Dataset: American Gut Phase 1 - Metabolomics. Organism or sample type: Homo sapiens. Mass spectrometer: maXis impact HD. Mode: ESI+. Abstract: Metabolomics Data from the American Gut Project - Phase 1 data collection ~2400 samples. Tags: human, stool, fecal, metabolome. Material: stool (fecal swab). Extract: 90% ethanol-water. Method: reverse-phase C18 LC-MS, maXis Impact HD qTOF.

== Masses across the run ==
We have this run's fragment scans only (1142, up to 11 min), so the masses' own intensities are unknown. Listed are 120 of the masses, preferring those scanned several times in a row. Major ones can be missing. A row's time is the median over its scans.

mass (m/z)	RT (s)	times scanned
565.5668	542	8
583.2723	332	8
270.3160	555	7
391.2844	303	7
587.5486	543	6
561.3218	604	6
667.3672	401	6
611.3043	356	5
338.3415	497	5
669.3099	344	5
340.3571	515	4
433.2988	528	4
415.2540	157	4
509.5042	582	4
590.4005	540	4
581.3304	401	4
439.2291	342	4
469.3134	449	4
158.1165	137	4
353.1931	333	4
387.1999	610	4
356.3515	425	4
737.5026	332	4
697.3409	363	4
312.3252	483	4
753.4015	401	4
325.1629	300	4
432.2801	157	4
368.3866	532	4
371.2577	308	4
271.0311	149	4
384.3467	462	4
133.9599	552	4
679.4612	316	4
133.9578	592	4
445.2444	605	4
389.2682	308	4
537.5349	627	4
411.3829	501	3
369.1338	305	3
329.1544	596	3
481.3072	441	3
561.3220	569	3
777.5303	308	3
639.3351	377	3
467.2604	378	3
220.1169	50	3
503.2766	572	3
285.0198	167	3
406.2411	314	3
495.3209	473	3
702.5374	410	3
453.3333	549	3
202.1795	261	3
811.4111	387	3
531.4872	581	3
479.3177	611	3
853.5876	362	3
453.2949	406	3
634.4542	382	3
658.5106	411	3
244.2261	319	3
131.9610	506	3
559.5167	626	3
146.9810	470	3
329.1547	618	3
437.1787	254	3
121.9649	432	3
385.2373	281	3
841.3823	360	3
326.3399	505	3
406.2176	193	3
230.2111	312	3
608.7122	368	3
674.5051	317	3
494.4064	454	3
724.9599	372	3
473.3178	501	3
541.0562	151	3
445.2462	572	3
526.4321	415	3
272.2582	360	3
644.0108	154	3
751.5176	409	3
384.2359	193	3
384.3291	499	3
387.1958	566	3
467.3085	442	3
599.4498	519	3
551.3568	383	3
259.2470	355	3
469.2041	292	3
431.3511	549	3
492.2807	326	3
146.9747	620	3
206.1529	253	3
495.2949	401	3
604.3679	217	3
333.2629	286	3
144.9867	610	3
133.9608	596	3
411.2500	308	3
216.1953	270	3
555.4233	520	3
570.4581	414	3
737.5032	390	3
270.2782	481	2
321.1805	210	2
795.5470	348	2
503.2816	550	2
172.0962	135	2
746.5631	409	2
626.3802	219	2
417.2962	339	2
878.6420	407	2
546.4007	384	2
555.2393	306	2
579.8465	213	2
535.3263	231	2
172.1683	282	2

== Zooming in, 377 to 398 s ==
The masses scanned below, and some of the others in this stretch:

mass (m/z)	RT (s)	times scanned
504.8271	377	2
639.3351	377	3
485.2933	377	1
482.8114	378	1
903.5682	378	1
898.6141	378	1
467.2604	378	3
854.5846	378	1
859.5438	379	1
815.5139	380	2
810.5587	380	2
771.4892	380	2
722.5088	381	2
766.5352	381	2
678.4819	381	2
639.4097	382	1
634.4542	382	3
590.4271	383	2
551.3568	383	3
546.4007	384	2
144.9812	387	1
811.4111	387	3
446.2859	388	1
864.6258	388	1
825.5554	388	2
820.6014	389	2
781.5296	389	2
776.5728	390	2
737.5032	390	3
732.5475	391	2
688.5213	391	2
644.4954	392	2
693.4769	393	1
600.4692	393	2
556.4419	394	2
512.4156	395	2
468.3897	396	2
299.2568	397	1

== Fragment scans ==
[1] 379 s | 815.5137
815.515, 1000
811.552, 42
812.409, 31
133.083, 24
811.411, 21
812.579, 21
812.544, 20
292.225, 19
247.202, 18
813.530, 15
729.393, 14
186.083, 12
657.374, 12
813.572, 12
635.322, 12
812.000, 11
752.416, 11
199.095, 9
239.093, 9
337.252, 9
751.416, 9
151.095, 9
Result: Tentative composition C41H76NaO14+. Another ion of the same compound would help confirm this.

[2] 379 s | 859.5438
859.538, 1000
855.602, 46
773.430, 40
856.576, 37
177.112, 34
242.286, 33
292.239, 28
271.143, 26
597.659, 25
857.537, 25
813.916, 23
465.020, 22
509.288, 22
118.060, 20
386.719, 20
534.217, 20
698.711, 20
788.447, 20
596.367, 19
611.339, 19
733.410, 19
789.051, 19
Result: Tentative composition C43H80NaO15+. This scan alone may not settle the call.

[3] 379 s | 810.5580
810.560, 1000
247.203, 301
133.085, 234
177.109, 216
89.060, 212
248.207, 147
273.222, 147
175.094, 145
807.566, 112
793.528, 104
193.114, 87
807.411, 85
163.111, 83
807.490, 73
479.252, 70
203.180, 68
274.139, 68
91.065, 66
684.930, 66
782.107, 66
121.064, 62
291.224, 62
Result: Tentative composition C41H80NO14+. This scan alone may not settle the call.

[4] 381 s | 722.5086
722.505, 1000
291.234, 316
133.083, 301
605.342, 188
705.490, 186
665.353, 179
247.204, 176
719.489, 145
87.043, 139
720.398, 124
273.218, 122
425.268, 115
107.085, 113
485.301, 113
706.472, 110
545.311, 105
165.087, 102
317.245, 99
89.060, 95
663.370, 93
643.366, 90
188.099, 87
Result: The ion is C37H72NO12+. This scan alone may not settle the call.

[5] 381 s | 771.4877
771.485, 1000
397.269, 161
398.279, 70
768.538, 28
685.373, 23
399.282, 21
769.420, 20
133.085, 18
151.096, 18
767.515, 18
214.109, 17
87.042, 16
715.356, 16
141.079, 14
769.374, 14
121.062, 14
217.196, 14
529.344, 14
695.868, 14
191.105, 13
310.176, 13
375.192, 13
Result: Tentative composition C39H72NaO13+. This scan alone may not settle the call.
Assigned peaks:
- 121.062 = C6H10NaO+
- 133.085 = C6H13O3+
- 151.096 = C6H15O4+
- 191.105 = C10H16NaO2+
- 685.373 = C33H58NaO13+ (loss of C6H14)
Structure candidates for C39H72O13 [M+Na]+, most likely first:
- CCCCCCCCCc1ccc(OCCOCCOCCOCCOCCOCCOCCOCCOCCOCCOCCOCCO)cc1 (0.13)
- something else (0.87)

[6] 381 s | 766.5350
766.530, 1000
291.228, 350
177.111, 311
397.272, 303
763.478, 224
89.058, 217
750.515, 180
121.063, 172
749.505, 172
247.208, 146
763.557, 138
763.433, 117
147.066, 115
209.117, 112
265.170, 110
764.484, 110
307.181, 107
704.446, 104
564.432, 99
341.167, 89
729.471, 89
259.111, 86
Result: Tentative composition C39H76NO13+. This scan alone may not settle the call.

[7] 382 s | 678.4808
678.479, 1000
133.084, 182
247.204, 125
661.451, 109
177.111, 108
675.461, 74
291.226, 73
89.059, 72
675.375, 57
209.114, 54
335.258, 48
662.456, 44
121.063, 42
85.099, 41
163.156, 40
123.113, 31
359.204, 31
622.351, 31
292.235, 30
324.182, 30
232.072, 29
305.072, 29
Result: Ion C35H68NO11+, likely [M+NH4]+ of C35H64O11; structure open.

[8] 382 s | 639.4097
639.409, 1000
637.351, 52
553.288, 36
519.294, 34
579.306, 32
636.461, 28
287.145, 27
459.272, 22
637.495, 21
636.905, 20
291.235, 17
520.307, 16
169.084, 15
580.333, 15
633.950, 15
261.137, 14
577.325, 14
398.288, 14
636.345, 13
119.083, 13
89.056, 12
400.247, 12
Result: Tentative composition C35H59O10+. This scan alone may not settle the call.

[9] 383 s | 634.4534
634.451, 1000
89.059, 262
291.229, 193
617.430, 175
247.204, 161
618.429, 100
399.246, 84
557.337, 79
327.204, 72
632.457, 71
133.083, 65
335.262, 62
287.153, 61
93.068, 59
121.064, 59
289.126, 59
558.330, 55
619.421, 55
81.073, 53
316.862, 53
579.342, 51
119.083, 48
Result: The ion is C33H64NO10+.

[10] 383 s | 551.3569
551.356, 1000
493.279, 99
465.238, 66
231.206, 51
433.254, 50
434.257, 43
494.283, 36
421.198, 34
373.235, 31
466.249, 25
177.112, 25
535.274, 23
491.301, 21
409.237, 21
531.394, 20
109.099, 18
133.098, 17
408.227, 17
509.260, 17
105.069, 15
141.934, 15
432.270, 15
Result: Tentative composition C31H51O8+. This scan alone may not settle the call.

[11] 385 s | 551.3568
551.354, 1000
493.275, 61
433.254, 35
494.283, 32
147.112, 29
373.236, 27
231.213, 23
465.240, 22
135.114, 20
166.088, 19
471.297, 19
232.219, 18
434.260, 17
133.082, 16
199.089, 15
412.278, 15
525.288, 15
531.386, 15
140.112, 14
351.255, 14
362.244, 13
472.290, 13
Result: Tentative composition C31H51O8+. This scan alone may not settle the call.

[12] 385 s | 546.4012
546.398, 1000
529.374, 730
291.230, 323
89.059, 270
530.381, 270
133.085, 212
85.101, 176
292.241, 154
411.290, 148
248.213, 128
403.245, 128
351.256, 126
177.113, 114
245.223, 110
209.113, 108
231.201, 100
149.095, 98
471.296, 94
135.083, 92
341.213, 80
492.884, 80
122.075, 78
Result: Tentative composition C29H56NO8+.
Assigned peaks:
- 85.101 = C6H13+
- 149.095 = C10H13O+
- 248.213 = C17H28O+•
- 291.230 = C19H31O2+
- 529.374 = C29H53O8+ (loss of NH3)
- 546.398 = precursor
Structure candidates for C29H52O8 [M+NH4]+, most likely first:
- CCCCCCCCCc1ccc(OCCOCCOCCOCCOCCOCCOCCO)cc1 (0.38)
- CCCCCCCCCc1ccccc1OCCOCCOCCOCCOCCOCCOCCO (0.10)
- CCCCCCCCCc1ccc(OCCOC(OCC)(OOCC)C(OCC)(OCC)OCC)cc1 (0.03)
- something else (0.49)

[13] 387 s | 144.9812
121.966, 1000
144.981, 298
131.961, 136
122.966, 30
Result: Reads as inorganic or metal-containing ion.

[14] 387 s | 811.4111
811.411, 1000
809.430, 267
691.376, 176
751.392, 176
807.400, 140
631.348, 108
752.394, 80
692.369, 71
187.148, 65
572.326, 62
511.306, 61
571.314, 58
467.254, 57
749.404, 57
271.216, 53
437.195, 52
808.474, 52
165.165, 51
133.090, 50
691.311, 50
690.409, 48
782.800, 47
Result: Tentative composition C39H64NaO16+. This scan alone may not settle the call.

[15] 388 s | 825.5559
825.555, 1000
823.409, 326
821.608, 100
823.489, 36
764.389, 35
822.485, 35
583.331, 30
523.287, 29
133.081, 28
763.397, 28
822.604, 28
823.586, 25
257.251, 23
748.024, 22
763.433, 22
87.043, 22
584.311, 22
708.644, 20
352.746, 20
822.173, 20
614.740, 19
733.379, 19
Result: Tentative composition C40H82NaO15+. Another ion of the same compound would help confirm this.

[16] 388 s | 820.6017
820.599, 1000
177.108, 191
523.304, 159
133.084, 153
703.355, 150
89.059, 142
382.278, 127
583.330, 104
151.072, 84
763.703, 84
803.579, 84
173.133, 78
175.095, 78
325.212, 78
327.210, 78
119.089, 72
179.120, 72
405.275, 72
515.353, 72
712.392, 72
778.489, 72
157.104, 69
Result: Tentative composition C40H86NO15+. This scan alone may not settle the call.

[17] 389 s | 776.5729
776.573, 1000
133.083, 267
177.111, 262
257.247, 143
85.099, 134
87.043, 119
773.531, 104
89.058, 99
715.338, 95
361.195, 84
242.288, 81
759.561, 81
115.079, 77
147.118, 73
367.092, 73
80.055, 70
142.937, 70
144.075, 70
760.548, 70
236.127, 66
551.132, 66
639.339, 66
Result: Tentative composition C38H82NO14+. This scan alone may not settle the call.

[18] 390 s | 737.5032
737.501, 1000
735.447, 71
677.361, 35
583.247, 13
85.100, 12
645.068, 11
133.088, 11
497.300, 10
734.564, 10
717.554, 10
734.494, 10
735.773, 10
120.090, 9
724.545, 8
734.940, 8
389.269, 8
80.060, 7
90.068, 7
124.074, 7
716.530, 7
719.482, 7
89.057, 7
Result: Tentative composition C36H74NaO13+. Another ion of the same compound would help confirm this.

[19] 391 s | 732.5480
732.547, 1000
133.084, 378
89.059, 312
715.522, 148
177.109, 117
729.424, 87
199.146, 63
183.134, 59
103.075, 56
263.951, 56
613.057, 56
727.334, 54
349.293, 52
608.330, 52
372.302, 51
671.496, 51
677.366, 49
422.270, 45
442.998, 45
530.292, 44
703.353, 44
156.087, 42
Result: Ion C36H78NO13+, likely [M+NH4]+ of C36H74O13; structure open.

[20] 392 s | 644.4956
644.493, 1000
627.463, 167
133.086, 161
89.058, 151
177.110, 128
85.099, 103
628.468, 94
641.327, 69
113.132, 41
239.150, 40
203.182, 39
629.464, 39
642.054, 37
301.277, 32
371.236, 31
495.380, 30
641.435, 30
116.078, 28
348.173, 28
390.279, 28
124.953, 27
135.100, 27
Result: [M+NH4]+ of C32H66O11; probably CCCCCCCCCCCCOCCOCCOCCOCCOCCOCCOCCOCCOCCOCCO or a near isomer.

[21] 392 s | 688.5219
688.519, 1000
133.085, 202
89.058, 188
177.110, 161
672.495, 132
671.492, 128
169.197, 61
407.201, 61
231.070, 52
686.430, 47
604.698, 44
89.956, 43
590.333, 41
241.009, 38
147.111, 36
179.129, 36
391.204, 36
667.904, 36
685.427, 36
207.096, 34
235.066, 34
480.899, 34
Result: The ion is C34H74NO12+. This scan alone may not settle the call.

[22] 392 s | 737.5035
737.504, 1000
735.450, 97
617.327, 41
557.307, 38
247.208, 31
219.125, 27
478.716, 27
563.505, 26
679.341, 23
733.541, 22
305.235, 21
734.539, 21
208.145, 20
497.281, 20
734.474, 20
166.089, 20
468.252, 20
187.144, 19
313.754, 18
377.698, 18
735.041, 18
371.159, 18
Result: Comes out with scan 19, and the two masses fit one molecule, C36H74O13, as [M+NH4]+ there and [M+Na]+ here. The ion is then C36H74NaO13+.

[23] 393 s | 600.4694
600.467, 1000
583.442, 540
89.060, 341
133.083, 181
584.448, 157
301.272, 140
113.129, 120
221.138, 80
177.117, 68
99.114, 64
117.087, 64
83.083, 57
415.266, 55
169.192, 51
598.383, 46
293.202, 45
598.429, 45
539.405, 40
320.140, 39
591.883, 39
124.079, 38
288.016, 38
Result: [M+NH4]+ of C30H62O10; a weak lead is Polidocanol, CCCCCCCCCCCCOCCOCCOCCOCCOCCOCCOCCOCCOCCO or something close to it. Class: Organooxygen compounds.
Assigned peaks:
- 89.060 = C4H9O2+
- 221.138 = C10H21O5+
- 301.272 = C18H37O3+
- 583.442 = C30H63O10+ (loss of NH3)
- 600.467 = precursor

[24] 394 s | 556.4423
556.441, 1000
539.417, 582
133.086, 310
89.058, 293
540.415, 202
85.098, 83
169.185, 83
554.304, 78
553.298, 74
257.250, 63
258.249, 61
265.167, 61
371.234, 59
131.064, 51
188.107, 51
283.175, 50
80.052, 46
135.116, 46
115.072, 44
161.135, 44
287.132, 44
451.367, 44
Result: Tentative composition C28H62NO9+. This scan alone may not settle the call.

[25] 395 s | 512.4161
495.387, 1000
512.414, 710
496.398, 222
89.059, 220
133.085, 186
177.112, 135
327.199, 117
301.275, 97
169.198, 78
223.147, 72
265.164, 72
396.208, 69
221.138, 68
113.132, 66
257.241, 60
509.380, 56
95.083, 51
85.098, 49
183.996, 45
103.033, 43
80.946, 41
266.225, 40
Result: [M+NH4]+ of C26H54O8; a weak lead is Dodecylheptaglycol, CCCCCCCCCCCCOCCOCCOCCOCCOCCOCCOCCO or something close to it.
Assigned peaks:
- 89.059 = C4H9O2+
- 113.132 = C8H17+
- 133.085 = C6H13O3+
- 177.112 = C8H17O4+
- 221.138 = C10H21O5+
- 223.147 = C17H19+
- 265.164 = C12H25O6+
- 327.199 = C14H31O8+
- 495.387 = C26H55O8+ (loss of NH3)
- 512.414 = precursor

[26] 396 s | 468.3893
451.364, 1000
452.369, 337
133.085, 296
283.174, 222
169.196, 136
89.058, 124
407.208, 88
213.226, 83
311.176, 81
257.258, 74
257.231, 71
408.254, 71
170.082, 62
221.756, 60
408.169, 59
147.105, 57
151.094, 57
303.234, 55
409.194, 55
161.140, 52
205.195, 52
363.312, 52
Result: Ion C24H54NO7+, likely [M+NH4]+ of C24H50O7; structure open.
Assigned peaks:
- 169.196 = C12H25+
- 170.082 = C8H12NO3+
- 205.195 = C15H25+
- 283.174 = C12H27O7+
- 451.364 = C24H51O7+ (loss of NH3)
Structure candidates for C24H50O7 [M+NH4]+, most likely first:
- Hexaethylene glycol monododecyl ether, CCCCCCCCCCCCOCCOCCOCCOCCOCCOCCO (0.38)
- something else (0.62)

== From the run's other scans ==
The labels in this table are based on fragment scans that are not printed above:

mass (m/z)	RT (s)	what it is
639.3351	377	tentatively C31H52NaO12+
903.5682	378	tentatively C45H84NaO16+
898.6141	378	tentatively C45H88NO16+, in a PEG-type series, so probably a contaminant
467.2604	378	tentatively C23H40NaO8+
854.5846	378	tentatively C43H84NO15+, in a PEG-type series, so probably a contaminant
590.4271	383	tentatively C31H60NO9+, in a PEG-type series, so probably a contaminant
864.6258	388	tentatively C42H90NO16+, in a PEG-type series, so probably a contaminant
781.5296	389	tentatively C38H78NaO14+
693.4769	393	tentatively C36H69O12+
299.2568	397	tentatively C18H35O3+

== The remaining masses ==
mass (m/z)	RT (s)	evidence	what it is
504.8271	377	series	likely a PEG-type polymer or detergent, in a series 44.026 Da apart in neutral mass
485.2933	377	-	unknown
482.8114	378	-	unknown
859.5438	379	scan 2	tentatively C43H80NaO15+
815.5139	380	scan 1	tentatively C41H76NaO14+
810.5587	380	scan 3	tentatively C41H80NO14+, in a PEG-type series, so probably a contaminant
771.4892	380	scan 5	tentatively C39H72NaO13+
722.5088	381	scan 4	probably C37H72NO12+, in a PEG-type series, so probably a contaminant
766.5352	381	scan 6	tentatively C39H76NO13+, in a PEG-type series, so probably a contaminant
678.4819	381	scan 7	probably C35H64O11 [M+NH4]+, in a PEG-type series, so probably a contaminant
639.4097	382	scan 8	tentatively C35H59O10+
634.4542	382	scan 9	probably C33H64NO10+, in a PEG-type series, so probably a contaminant
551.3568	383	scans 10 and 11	tentatively C31H51O8+
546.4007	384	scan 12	tentatively C29H56NO8+, in a PEG-type series, so probably a contaminant
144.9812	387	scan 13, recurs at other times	probably an inorganic or metal-containing ion (perhaps background, or a peak's tail)
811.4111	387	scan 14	tentatively C39H64NaO16+
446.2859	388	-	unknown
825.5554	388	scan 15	tentatively C40H82NaO15+
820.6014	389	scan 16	tentatively C40H86NO15+, in a PEG-type series, so probably a contaminant
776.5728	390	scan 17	tentatively C38H82NO14+, in a PEG-type series, so probably a contaminant
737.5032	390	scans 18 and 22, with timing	probably [M+Na]+ of the molecule that gives 732.5475 (C36H74O13), in a PEG-type series, so probably a contaminant
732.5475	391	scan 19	probably C36H74O13 [M+NH4]+, in a PEG-type series, so probably a contaminant
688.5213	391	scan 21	probably C34H74NO12+, in a PEG-type series, so probably a contaminant
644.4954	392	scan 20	likely CCCCCCCCCCCCOCCOCCOCCOCCOCCOCCOCCOCCOCCOCCO or an isomer, C32H66O11 [M+NH4]+, usually a lab contaminant
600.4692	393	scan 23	tentatively Polidocanol or an isomer, C30H62O10 [M+NH4]+, usually a lab contaminant
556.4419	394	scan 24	tentatively C28H62NO9+, in a PEG-type series, so probably a contaminant
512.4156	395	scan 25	tentatively Dodecylheptaglycol or an isomer, C26H54O8 [M+NH4]+, usually a lab contaminant
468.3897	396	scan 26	probably C24H50O7 [M+NH4]+, in a PEG-type series, so probably a contaminant

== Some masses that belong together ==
- At 391 s, 2 masses probably come from one molecule, C36H74O13, in a PEG-type series, so probably a contaminant: 732.5475 [M+NH4]+ and 737.5032 [M+Na]+.